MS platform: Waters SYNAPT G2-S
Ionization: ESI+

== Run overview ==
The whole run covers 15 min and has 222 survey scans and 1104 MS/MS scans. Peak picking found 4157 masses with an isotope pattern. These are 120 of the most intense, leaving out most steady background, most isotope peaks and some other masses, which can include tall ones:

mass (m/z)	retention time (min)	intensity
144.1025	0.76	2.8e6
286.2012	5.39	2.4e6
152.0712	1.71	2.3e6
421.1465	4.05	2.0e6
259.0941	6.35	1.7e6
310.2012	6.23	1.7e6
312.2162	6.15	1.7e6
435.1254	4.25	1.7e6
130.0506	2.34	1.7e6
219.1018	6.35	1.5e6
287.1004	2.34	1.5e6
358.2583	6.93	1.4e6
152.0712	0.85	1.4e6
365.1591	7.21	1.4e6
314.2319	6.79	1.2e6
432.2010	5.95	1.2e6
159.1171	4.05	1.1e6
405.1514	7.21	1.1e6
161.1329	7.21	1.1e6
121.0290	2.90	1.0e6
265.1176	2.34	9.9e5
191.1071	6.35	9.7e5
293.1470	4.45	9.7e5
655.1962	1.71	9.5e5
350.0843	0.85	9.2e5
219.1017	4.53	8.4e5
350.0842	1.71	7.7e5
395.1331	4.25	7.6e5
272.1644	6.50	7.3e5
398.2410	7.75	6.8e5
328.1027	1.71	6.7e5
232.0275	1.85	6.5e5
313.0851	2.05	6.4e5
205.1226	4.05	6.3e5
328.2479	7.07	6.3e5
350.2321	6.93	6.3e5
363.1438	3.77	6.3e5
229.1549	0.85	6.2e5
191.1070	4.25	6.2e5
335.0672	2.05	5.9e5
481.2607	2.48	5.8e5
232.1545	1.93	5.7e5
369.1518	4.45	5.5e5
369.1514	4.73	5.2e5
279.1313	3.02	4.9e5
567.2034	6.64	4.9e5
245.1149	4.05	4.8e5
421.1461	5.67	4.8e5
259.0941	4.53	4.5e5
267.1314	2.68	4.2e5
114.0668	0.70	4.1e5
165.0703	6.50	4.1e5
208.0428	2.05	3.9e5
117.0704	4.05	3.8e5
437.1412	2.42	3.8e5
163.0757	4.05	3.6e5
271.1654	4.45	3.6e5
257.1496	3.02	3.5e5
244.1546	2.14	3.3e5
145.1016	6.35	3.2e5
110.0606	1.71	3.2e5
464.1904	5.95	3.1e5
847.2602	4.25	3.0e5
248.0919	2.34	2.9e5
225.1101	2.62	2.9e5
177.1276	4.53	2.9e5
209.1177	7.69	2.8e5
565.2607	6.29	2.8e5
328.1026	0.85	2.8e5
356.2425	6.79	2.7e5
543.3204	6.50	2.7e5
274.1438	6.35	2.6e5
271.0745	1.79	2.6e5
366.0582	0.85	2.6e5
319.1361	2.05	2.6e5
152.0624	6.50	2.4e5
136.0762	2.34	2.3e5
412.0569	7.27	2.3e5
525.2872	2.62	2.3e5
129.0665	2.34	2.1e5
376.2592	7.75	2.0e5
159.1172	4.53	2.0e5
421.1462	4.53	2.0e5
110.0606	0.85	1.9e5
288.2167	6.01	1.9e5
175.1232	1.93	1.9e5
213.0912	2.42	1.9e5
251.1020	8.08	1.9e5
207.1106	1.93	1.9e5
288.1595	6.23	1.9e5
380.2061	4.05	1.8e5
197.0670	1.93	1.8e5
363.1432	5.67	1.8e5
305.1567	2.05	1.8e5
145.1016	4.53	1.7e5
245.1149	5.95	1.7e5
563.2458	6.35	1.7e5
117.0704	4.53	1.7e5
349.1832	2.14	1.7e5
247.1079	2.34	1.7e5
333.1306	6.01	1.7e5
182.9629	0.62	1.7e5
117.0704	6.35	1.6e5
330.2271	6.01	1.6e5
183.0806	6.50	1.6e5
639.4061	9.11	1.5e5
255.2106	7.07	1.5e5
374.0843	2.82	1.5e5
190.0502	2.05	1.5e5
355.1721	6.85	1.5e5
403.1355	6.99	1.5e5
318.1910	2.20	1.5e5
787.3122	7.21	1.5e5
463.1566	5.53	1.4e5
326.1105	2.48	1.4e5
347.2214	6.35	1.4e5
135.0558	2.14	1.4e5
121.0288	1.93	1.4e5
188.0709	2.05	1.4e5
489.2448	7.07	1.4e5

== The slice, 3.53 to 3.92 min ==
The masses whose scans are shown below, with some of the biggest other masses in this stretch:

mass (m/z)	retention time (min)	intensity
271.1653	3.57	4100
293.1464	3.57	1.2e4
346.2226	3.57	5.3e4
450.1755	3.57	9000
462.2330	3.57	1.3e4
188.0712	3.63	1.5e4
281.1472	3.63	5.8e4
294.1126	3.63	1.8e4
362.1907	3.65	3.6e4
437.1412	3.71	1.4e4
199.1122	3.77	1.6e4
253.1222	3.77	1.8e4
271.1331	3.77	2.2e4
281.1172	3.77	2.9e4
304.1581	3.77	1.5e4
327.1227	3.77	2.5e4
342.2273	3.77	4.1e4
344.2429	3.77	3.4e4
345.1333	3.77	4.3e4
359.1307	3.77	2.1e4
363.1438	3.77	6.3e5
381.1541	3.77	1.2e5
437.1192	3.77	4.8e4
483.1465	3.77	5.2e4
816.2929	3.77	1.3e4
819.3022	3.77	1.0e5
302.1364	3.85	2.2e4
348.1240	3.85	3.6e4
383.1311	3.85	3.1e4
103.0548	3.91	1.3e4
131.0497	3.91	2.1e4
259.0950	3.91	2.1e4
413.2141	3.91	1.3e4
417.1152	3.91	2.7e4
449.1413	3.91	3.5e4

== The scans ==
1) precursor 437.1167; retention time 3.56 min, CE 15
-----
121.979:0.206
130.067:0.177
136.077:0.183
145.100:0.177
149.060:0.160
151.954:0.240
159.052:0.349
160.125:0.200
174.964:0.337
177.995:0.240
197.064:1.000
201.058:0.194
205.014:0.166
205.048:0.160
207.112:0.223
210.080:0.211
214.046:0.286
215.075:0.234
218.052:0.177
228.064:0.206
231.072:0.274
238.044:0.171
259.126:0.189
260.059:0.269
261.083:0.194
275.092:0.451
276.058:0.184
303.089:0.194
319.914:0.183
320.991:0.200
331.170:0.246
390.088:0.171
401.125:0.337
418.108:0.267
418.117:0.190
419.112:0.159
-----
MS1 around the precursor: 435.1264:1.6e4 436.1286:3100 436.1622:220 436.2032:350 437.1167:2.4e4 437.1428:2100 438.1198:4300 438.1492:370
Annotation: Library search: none. Formula: undetermined. Mass differences fit C6H8O6 to 261.083. By mass alone: 136.077 C8H10NO+. Commonly read as 136.077 (tyrosine immonium), though other structures fit.

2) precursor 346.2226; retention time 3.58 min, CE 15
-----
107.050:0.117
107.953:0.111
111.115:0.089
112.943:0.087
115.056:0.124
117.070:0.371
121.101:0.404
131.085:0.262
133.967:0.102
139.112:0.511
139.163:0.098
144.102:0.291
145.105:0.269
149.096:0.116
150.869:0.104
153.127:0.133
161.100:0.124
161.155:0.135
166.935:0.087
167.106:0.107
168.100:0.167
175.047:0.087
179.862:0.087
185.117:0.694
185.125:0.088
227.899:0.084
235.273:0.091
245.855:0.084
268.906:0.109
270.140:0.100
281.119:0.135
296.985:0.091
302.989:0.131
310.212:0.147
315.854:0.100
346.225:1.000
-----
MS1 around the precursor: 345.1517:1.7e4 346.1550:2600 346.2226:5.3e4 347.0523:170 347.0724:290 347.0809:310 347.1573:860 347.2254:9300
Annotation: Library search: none. Candidate ion formulas, none certain: C17H32NO6+, score 0.48. By mass alone: 117.070 C9H9+.

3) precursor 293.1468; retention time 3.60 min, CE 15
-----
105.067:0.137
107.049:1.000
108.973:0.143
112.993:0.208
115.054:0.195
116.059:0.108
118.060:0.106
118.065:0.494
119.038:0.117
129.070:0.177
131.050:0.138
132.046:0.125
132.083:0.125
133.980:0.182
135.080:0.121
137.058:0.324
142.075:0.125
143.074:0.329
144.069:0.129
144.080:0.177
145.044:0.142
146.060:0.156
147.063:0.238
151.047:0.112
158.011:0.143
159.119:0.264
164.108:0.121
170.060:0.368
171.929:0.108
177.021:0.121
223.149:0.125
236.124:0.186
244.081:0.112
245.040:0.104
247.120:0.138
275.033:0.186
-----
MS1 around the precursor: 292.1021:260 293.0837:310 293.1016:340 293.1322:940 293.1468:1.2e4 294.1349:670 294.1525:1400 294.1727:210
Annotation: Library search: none. Formula: undetermined.

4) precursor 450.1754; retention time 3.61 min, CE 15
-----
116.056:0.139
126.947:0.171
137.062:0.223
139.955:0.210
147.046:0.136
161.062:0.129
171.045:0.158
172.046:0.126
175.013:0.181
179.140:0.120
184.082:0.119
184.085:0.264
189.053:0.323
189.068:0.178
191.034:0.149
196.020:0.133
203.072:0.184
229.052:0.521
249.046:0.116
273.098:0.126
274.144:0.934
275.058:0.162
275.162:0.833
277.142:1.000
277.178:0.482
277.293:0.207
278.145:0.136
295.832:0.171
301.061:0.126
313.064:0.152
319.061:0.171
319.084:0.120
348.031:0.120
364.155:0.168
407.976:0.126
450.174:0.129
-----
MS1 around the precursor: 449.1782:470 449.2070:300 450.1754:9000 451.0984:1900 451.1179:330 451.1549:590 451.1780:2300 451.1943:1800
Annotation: C22H28NO9+; most likely C22H27NO9 as [M+H]+. No structure assigned. A better scan would help confirm this. Confidence 0.90.
Chance of each structure for C22H27NO9 [M+H]+: COc1cc(C=CC=CC(=O)N2CCCC2)ccc1OC1OC(C(=O)O)C(O)C(O)C1O (in silico) (0.17); none of these (0.83)
Annotated peaks: 171.045 C11H7O2+; 172.046 C3H10NO7+; 184.082 C5H14NO6+; 191.034 C10H7O4+; 203.072 C12H11O3+; 273.098 C12H17O7+; 274.144 C16H20NO3+; 275.162 C17H23O3+; 277.142 C16H21O4+; 277.178 C17H25O3+; 319.061 C19H11O5+; 450.174 precursor

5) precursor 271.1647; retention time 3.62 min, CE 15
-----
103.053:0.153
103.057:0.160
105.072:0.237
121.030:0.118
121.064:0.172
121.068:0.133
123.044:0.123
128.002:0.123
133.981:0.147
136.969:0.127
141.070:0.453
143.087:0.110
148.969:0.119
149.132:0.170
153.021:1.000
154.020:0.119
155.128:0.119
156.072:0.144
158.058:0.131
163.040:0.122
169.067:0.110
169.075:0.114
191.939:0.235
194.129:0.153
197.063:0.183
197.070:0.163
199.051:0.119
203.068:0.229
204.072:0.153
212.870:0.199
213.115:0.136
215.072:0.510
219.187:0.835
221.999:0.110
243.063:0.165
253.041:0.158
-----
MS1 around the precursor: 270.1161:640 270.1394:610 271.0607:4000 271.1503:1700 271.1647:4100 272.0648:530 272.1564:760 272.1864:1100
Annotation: Ion formula probably C13H23N2O4+. The call may need more than this one scan. Some main peaks are unassigned, so the spectrum may be mixed. The spectrum may be mixed.

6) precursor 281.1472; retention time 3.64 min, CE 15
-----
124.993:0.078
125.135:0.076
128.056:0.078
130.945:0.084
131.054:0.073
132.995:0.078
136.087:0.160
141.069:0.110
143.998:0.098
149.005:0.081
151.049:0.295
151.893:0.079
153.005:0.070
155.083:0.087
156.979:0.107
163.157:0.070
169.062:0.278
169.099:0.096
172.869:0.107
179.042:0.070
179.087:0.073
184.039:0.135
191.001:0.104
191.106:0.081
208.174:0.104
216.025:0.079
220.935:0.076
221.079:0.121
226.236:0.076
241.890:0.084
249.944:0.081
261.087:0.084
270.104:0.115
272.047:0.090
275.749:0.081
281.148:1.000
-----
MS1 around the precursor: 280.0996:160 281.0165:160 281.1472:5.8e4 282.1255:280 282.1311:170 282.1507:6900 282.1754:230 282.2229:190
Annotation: Ion formula probably C12H22N2NaO4+. Another ion of the same compound would help confirm this.

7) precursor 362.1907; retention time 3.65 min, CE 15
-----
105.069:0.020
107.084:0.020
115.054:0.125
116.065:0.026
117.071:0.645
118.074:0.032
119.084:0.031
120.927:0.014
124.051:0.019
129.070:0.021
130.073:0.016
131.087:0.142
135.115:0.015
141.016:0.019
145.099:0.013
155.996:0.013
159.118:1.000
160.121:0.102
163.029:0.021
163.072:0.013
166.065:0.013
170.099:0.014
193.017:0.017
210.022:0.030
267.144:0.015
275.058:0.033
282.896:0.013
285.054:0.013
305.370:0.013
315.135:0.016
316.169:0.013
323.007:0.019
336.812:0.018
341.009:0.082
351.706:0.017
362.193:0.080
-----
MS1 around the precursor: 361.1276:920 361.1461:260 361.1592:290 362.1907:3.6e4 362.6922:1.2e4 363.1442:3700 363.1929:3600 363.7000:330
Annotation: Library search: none. Candidate ion formulas, none certain: C15H28N3O7+, score 0.10. By mass alone: 159.118 C12H15+, 131.087 C10H11+, 117.071 C9H9+, 115.054 C9H7+.

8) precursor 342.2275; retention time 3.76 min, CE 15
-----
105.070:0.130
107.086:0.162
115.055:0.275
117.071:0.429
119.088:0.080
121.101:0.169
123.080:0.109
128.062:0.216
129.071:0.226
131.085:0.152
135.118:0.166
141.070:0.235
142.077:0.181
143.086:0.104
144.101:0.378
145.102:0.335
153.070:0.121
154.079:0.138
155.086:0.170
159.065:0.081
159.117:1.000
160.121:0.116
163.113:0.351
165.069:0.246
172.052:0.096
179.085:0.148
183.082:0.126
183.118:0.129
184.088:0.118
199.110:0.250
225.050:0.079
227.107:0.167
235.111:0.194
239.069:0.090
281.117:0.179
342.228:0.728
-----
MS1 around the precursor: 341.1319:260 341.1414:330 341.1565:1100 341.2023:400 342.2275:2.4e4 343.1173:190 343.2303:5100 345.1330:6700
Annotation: Composition C18H32NO5+; not identified further. Confidence 0.93.
Annotated peaks: 105.070 C8H9+; 107.086 C8H11+; 115.055 C9H7+; 117.071 C9H9+; 121.101 C9H13+; 123.080 C8H11O+; 129.071 C10H9+; 131.085 C10H11+; 135.118 C10H15+; 141.070 C11H9+; 143.086 C11H11+; 144.101 C7H14NO2+; 145.102 C11H13+; 153.070 C12H9+; 155.086 C12H11+; 159.065 C7H11O4+; 159.117 C12H15+; 163.113 C11H15O+; 165.069 C13H9+; 179.085 C14H11+; 183.082 C13H11O+; 183.118 C14H15+; 342.228 precursor

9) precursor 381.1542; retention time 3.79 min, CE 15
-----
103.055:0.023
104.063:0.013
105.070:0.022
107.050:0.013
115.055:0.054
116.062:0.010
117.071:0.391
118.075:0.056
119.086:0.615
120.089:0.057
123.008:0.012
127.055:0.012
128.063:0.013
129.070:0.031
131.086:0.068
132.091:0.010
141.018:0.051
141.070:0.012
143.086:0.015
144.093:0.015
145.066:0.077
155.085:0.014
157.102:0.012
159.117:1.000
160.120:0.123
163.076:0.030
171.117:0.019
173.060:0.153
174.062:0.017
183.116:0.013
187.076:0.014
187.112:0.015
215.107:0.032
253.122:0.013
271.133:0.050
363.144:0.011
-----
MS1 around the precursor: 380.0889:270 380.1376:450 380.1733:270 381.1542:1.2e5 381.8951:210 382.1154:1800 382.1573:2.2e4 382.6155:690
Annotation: C19H25O8+; most likely C19H24O8 as [M+H]+. No structure assigned. Confidence 0.75.
Annotated peaks: 115.055 C9H7+; 117.071 C9H9+; 119.086 C9H11+; 131.086 C10H11+; 141.018 C6H5O4+; 145.066 C10H9O+; 159.117 C12H15+; 173.060 C11H9O2+; 271.133 C17H19O3+

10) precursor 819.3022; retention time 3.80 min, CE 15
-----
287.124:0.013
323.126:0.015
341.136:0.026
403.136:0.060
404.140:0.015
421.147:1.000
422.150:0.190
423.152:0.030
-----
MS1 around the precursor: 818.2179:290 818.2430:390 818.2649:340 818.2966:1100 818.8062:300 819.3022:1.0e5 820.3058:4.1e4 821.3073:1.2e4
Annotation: Ion formula probably C38H52NaO18+. Another ion of the same compound would help confirm this. Confidence 0.73.

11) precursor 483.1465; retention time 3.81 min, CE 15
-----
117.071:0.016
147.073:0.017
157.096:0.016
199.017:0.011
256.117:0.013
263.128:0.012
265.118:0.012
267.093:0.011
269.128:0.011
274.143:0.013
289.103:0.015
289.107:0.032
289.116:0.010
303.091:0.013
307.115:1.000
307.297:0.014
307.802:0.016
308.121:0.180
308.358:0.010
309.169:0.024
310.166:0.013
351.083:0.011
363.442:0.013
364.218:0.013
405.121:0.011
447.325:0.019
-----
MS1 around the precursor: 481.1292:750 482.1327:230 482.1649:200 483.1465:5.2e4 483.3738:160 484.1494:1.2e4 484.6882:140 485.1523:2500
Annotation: Ion formula probably C20H28NaO12+. Confidence 0.76.
Annotated peaks: 307.115 C14H20NaO6+

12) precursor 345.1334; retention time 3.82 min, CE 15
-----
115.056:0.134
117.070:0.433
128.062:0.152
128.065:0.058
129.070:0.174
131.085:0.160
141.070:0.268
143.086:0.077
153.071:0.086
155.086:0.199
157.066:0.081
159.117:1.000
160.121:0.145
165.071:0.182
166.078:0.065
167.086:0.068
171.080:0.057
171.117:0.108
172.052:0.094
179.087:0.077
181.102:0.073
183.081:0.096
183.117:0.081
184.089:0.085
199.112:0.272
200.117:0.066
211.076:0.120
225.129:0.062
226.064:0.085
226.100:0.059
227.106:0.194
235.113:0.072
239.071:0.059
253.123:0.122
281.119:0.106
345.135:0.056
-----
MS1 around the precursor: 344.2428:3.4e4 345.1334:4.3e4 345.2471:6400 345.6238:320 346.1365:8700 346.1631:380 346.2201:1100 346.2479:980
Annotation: C19H21O6+; most likely C19H20O6 as [M+H]+. No structure assigned. Confidence 0.74.
Annotated peaks: 115.056 C9H7+; 117.070 C9H9+; 129.070 C10H9+; 131.085 C10H11+; 141.070 C11H9+; 143.086 C11H11+; 153.071 C12H9+; 155.086 C12H11+; 157.066 C11H9O+; 159.117 C12H15+; 165.071 C13H9+; 167.086 C13H11+; 171.080 C12H11O+; 171.117 C13H15+; 179.087 C14H11+; 181.102 C14H13+; 183.081 C13H11O+; 183.117 C14H15+; 199.112 C14H15O+; 211.076 C14H11O2+; 225.129 C16H17O+; 227.106 C15H15O2+; 235.113 C17H15O+; 239.071 C15H11O3+; 253.123 C17H17O2+; 281.119 C18H17O3+; 345.135 precursor

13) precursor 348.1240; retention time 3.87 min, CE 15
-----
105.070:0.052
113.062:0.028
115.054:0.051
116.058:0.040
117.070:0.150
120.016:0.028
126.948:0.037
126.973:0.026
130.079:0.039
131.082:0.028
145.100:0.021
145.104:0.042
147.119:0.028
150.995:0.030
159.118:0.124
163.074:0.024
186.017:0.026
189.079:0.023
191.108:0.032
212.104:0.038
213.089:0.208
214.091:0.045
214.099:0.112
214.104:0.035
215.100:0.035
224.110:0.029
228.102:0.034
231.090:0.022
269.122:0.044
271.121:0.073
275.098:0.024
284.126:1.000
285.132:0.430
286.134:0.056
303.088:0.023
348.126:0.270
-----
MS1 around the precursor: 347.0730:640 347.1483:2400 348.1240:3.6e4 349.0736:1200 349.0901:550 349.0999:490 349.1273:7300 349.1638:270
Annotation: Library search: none. Formula: undetermined. By mass alone: 159.118 C12H15+, 117.070 C9H9+, 115.054 C9H7+.

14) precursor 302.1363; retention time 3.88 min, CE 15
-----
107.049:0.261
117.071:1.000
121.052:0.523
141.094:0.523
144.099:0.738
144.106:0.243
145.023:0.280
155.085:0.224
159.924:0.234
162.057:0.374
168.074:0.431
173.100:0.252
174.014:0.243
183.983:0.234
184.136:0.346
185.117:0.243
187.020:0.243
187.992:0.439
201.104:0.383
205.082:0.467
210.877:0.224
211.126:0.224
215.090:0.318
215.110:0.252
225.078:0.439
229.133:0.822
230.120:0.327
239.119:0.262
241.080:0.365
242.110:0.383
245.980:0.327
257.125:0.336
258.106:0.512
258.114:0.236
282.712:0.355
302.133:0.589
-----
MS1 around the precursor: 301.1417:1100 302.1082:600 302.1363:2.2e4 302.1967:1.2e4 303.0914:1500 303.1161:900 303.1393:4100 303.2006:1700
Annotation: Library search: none. Formula: undetermined. By mass alone: 155.085 C12H11+, 117.071 C9H9+.

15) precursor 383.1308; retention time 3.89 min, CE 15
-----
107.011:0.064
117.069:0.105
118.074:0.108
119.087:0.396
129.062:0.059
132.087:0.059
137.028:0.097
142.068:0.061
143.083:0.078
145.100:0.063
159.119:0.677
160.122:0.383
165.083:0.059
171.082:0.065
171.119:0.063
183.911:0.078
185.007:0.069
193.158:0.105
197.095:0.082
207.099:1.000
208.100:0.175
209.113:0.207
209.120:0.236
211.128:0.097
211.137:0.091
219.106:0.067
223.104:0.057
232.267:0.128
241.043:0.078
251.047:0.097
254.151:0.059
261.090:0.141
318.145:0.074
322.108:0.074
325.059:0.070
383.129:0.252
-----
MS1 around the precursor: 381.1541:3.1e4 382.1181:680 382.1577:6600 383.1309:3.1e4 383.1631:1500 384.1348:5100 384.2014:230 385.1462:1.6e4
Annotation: C16H24NaO9+; most likely C16H24O9 as [M+Na]+. No structure assigned. A better scan would help confirm this. Confidence 0.71.
Annotated peaks: 107.011 C4H4NaO2+; 117.069 C9H9+; 119.087 C9H11+; 171.082 C12H11O+; 193.158 C13H21O+; 207.099 C10H16NaO3+; 209.113 C10H18NaO3+; 383.129 precursor

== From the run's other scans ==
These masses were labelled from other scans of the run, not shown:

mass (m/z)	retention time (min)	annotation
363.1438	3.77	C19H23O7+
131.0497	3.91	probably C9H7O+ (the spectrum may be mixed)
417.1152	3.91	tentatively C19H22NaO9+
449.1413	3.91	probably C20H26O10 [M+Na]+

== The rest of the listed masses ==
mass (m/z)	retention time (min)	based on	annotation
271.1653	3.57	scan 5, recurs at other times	tentatively C13H23N2O4+ (the spectrum may be mixed) (perhaps background, or a peak's tail)
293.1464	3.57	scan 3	unknown
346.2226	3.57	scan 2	unknown
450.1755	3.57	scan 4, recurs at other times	probably C22H27NO9 [M+H]+ (perhaps background, or a peak's tail)
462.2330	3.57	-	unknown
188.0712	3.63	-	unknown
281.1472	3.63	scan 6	tentatively C12H22N2NaO4+
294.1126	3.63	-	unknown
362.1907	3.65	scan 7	unknown
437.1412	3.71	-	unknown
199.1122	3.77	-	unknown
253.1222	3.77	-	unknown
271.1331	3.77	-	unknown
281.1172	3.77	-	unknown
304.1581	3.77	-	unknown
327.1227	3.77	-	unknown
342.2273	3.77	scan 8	C18H32NO5+
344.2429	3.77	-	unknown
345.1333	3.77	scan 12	probably C19H20O6 [M+H]+
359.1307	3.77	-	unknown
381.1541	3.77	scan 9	probably C19H24O8 [M+H]+
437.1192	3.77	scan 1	unknown
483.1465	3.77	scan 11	tentatively C20H28NaO12+
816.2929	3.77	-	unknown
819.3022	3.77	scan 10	tentatively C38H52NaO18+
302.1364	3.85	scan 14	unknown
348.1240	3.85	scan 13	unknown
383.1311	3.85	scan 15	probably C16H24O9 [M+Na]+
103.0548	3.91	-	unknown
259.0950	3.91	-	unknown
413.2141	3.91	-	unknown